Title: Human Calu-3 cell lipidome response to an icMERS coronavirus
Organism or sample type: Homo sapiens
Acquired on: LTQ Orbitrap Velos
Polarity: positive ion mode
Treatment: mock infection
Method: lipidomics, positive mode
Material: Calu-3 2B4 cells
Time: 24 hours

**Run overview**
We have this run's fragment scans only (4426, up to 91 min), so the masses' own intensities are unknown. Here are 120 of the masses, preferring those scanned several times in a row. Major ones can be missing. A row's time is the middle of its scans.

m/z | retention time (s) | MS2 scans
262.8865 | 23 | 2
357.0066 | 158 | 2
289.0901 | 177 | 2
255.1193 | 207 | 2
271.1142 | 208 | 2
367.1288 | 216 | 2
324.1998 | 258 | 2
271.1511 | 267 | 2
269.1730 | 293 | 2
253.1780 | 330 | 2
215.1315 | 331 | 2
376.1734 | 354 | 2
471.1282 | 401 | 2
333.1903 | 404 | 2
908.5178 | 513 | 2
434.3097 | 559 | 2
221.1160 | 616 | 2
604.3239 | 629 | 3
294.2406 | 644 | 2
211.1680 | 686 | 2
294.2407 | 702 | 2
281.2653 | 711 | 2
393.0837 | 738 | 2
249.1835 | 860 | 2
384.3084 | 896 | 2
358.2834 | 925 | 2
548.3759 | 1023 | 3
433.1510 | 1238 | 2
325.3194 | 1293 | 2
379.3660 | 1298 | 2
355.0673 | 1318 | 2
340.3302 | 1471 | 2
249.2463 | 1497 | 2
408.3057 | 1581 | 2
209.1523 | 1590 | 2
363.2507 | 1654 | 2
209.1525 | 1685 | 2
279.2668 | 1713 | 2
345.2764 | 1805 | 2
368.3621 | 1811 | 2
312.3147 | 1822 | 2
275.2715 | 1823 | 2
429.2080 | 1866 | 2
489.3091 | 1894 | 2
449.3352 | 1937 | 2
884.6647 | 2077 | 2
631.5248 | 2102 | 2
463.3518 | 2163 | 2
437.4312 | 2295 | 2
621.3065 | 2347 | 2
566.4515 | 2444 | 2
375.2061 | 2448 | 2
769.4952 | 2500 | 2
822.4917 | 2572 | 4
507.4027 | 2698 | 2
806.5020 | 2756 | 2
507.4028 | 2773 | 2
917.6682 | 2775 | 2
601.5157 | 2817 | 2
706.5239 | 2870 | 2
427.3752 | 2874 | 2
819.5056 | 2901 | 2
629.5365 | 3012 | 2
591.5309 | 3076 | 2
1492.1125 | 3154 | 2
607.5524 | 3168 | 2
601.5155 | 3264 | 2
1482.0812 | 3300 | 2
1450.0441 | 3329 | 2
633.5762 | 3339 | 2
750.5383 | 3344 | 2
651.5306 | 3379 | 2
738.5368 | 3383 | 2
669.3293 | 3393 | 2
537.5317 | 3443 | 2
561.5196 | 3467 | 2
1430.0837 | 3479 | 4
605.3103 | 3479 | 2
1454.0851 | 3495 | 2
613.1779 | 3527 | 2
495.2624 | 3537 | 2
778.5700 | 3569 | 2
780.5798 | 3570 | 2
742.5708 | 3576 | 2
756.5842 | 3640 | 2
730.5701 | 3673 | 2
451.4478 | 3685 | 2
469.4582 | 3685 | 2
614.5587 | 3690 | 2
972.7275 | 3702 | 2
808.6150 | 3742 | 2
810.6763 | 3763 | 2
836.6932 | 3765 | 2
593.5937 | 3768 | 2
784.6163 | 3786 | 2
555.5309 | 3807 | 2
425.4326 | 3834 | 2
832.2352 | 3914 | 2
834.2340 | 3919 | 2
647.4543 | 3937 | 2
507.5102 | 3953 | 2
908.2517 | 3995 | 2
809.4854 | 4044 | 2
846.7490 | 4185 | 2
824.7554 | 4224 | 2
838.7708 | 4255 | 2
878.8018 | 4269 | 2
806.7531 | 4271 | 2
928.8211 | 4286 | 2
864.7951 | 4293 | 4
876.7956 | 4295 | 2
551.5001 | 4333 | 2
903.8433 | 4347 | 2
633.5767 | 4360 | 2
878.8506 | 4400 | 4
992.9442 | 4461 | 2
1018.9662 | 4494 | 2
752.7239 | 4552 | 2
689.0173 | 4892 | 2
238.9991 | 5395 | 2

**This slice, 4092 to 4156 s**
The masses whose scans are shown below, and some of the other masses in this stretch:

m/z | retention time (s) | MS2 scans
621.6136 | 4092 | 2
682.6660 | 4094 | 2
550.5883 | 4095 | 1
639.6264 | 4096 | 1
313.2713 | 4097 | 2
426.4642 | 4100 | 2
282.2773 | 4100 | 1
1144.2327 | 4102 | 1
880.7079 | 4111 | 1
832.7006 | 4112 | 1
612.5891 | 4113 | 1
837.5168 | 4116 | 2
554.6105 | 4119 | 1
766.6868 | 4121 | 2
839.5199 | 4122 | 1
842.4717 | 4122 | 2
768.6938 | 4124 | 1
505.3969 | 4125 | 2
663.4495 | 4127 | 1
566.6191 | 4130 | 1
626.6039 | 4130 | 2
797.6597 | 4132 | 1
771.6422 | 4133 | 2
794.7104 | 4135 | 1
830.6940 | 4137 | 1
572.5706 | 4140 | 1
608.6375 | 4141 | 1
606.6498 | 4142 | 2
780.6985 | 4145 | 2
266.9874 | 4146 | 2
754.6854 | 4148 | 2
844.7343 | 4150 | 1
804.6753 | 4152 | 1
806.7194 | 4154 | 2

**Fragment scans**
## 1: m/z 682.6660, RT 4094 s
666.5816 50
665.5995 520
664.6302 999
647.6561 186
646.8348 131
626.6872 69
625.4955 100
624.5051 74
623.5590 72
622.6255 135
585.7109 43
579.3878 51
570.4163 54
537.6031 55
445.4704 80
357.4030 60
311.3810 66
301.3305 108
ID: Likely inorganic or metal-containing ion. Estimated probability 0.65.

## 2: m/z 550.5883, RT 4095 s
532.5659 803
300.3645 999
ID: Tentative composition C37H76NO+. A better scan would help confirm this.

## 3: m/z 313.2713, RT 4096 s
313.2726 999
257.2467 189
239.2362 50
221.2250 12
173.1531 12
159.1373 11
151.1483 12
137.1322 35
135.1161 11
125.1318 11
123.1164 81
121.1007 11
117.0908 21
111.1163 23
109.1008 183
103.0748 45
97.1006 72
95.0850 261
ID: The ion is C19H37O3+. Estimated probability 1.00. Likely class: Glycerolipids.

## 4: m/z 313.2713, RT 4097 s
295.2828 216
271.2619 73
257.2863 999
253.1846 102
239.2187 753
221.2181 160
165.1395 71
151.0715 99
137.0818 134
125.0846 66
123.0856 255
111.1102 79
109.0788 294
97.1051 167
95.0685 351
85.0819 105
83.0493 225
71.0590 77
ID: Tentative composition C19H37O3+. A better scan would help confirm this. Some main peaks are unassigned, so the spectrum may be mixed.

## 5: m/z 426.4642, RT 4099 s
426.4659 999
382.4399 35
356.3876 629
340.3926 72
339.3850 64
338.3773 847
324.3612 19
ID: The ion is C28H60NO+. Estimated probability 0.98. Likely class: Organonitrogen compounds.

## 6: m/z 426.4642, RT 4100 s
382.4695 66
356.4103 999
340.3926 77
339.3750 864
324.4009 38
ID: The ion is C28H60NO+. A better scan would help confirm this. Some main peaks are unassigned, so the spectrum may be mixed.

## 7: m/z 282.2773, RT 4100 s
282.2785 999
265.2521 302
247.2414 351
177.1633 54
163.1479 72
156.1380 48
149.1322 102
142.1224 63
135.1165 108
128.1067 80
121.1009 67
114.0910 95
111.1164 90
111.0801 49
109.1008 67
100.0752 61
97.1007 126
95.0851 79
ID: Fragment formulas: 265.2521 C18H33O+, 247.2414 C18H31+, 149.1322 C11H17+, 135.1165 C10H15+, 114.0910 C6H12NO+, 97.1007 C7H13+. [M+H]+ of FA 18:1 amide, C18H35NO; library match, given at the level the spectrum supports. Compound class: fatty acid amide.

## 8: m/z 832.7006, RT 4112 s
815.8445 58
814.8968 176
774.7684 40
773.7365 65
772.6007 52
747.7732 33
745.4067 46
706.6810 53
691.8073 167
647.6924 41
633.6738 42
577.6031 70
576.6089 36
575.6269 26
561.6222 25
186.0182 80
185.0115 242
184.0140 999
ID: Tentative composition C48H97NO7P+. What was isolated is the M+2 isotope of that ion.

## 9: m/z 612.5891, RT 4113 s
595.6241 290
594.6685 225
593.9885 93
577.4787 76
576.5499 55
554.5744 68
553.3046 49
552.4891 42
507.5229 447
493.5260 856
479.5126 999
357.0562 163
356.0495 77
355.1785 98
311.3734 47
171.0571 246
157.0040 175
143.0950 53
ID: Tentative composition C38H78NO4+.

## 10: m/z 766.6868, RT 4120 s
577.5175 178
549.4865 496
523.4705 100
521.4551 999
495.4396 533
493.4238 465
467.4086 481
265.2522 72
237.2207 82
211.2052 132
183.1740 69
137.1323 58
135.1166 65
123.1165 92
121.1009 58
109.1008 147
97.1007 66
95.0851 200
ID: Lipid: TG 44:1 (C47H88O6, [M+NH4]+).

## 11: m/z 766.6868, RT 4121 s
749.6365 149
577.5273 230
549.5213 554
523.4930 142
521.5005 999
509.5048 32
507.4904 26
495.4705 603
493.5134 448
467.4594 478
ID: The ion is C47H92NO6+. A better scan would help confirm this.

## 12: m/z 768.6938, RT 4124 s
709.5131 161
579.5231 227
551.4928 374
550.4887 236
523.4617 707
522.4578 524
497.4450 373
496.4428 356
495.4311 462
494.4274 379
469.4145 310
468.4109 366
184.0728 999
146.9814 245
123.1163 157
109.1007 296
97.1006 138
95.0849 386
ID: Fragments with one fitting formula: 123.1163 C9H15+, 109.1007 C8H13+, 97.1006 C7H13+, 95.0849 C7H11+.

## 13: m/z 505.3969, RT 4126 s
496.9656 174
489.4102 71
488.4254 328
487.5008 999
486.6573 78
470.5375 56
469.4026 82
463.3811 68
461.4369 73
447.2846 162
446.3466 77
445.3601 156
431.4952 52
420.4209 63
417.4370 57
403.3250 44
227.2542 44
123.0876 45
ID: Tentative composition C30H53N2O4+. A better scan would help confirm this.

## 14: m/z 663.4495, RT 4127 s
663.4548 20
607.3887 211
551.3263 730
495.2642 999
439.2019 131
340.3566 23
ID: Losses from the precursor: C4H8 to 607.3887. [M+H]+ of C42H63O4P; probably Tris(2,4-di-tert-butylphenyl)phosphate, CC(C)(C)c1ccc(OP(=O)(Oc2ccc(C(C)(C)C)cc2C(C)(C)C)Oc2ccc(C(C)(C)C)cc2C(C)(C)C)c(C(C)(C)C)c1 or a near isomer. Estimated probability 0.75. Likely class: Organic phosphoric acids and derivatives.
Candidates for C42H63O4P [M+H]+, with the chance of each:
- Tris(2,4-di-tert-butylphenyl)phosphate, CC(C)(C)c1ccc(OP(=O)(Oc2ccc(C(C)(C)C)cc2C(C)(C)C)Oc2ccc(C(C)(C)C)cc2C(C)(C)C)c(C(C)(C)C)c1 (40%)
- tris(3,5-ditert-butylphenyl) phosphate, CC(C)(C)c1cc(OP(=O)(Oc2cc(C(C)(C)C)cc(C(C)(C)C)c2)Oc2cc(C(C)(C)C)cc(C(C)(C)C)c2)cc(C(C)(C)C)c1 (4%)
- something else (56%)

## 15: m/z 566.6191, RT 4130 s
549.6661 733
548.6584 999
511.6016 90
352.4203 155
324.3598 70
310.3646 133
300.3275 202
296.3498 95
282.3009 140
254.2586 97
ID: The ion is C38H80NO+. A better scan would help confirm this.

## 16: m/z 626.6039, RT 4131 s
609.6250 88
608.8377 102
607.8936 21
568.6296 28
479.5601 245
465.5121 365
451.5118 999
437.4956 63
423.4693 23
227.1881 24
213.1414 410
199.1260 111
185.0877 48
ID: Likely inorganic or metal-containing ion. Estimated probability 0.65.

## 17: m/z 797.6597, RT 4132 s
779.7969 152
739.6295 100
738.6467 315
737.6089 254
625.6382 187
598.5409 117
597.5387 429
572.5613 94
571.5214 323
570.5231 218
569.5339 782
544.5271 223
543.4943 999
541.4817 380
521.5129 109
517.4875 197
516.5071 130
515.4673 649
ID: The ion is C49H90NaO6+. A better scan would help confirm this.

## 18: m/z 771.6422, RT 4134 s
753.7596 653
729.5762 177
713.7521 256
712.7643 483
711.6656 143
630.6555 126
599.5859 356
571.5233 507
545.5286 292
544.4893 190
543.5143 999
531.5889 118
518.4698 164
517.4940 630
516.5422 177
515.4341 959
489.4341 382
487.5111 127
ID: The ion is C47H88NaO6+. A better scan would help confirm this.

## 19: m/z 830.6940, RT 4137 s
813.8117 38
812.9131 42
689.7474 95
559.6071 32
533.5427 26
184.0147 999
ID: Tentatively the lipid PC O-40:1 (C48H96NO7P, [M+H]+). Estimated probability 0.61.

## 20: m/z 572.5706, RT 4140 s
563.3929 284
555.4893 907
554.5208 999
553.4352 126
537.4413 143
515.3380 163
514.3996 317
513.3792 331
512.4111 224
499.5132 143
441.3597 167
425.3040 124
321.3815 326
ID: Tentative composition C37H75NNaO+. This ion alone may not settle the call.

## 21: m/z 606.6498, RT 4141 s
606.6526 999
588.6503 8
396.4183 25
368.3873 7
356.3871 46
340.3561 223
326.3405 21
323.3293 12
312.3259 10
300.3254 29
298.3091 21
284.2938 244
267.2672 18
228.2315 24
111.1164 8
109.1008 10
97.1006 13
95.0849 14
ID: Tentative composition C41H84NO+. Estimated probability 0.67.
Candidates for C41H83NO [M+H]+, with the chance of each:
- CCCCCCCCCCCCCCCCCCCCCC(=O)NCCCCCCCCCCCCCCCCCCC (in silico) (7%)
- CCCCCCCCCCCCCCCCCCCCCCCNC(=O)CCCCCCCCCCCCCCCCC (in silico) (5%)
- something else (88%)

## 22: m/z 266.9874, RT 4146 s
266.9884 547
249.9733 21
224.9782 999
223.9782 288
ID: Likely inorganic or metal-containing ion. Estimated probability 0.80.

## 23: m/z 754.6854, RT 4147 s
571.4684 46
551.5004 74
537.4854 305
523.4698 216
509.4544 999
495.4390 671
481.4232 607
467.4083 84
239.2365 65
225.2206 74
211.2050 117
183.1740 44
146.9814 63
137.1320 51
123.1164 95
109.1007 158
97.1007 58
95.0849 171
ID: Assigned ions: 537.4854 C34H65O4+, 523.4698 C33H63O4+, 509.4544 C32H61O4+, 495.4390 C31H59O4+, 481.4232 C30H57O4+, 95.0849 C7H11+. Level 3: TG 43:0 | C46H88O6 | [M+NH4]+.

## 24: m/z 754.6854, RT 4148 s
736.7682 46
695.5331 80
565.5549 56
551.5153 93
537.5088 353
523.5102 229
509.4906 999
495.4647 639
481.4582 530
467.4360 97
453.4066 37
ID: Tentative composition C46H92NO6+. Estimated probability 0.59.

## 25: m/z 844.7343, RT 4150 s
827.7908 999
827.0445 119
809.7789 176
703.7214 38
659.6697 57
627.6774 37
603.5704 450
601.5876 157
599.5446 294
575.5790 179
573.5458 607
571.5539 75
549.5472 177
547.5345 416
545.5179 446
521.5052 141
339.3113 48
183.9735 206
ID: Tentative composition C53H98NO6+.

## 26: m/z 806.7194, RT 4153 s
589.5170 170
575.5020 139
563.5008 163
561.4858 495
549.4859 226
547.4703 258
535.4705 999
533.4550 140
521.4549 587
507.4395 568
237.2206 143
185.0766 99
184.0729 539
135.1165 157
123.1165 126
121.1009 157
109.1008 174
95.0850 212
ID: Fragments: 561.4858 C36H65O4+, 549.4859 C35H65O4+, 547.4703 C35H63O4+, 535.4705 C34H63O4+, 521.4549 C33H61O4+, 507.4395 C32H59O4+. Level 3: TG 47:2 | C50H92O6 | [M+NH4]+.

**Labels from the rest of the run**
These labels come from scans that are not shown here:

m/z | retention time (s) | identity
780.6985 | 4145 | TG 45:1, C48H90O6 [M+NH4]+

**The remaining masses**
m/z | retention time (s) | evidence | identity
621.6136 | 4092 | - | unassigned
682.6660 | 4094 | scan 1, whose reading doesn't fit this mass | unassigned
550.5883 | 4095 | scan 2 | tentatively C37H76NO+
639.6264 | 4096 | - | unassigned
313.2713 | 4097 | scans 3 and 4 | C19H37O3+
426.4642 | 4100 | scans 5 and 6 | C28H60NO+
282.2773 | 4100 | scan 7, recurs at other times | putatively FA 18:1 amide, C18H35NO [M+H]+, usually a lab contaminant (perhaps background, or a peak's tail)
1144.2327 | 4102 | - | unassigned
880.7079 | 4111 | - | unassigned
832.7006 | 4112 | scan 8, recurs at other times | perhaps an isotope peak of C48H97NO7P+ (perhaps background, or a peak's tail)
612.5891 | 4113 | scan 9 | tentatively C38H78NO4+
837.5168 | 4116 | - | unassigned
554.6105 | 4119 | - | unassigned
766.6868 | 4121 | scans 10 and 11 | TG 44:1, C47H88O6 [M+NH4]+
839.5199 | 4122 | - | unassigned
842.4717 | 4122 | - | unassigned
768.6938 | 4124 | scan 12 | unassigned
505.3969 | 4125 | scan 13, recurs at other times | tentatively C30H53N2O4+ (perhaps background, or a peak's tail)
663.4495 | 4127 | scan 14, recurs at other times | likely Tris(2,4-di-tert-butylphenyl)phosphate or an isomer, C42H63O4P [M+H]+, usually a lab contaminant (perhaps background, or a peak's tail)
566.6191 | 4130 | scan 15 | probably C38H80NO+
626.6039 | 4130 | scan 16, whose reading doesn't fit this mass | unassigned
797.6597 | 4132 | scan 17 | probably C49H90NaO6+
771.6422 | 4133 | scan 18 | probably C47H88NaO6+
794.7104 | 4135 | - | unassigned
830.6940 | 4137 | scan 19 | tentatively PC O-40:1, C48H96NO7P [M+H]+
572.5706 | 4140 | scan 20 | tentatively C37H75NNaO+
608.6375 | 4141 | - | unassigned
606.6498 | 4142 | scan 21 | tentatively C41H84NO+
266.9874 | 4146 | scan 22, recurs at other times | probably an inorganic or metal-containing ion (perhaps background, or a peak's tail)
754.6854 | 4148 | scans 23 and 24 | TG 43:0, C46H88O6 [M+NH4]+
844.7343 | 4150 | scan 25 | tentatively C53H98NO6+
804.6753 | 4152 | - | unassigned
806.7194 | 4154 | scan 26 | TG 47:2, C50H92O6 [M+NH4]+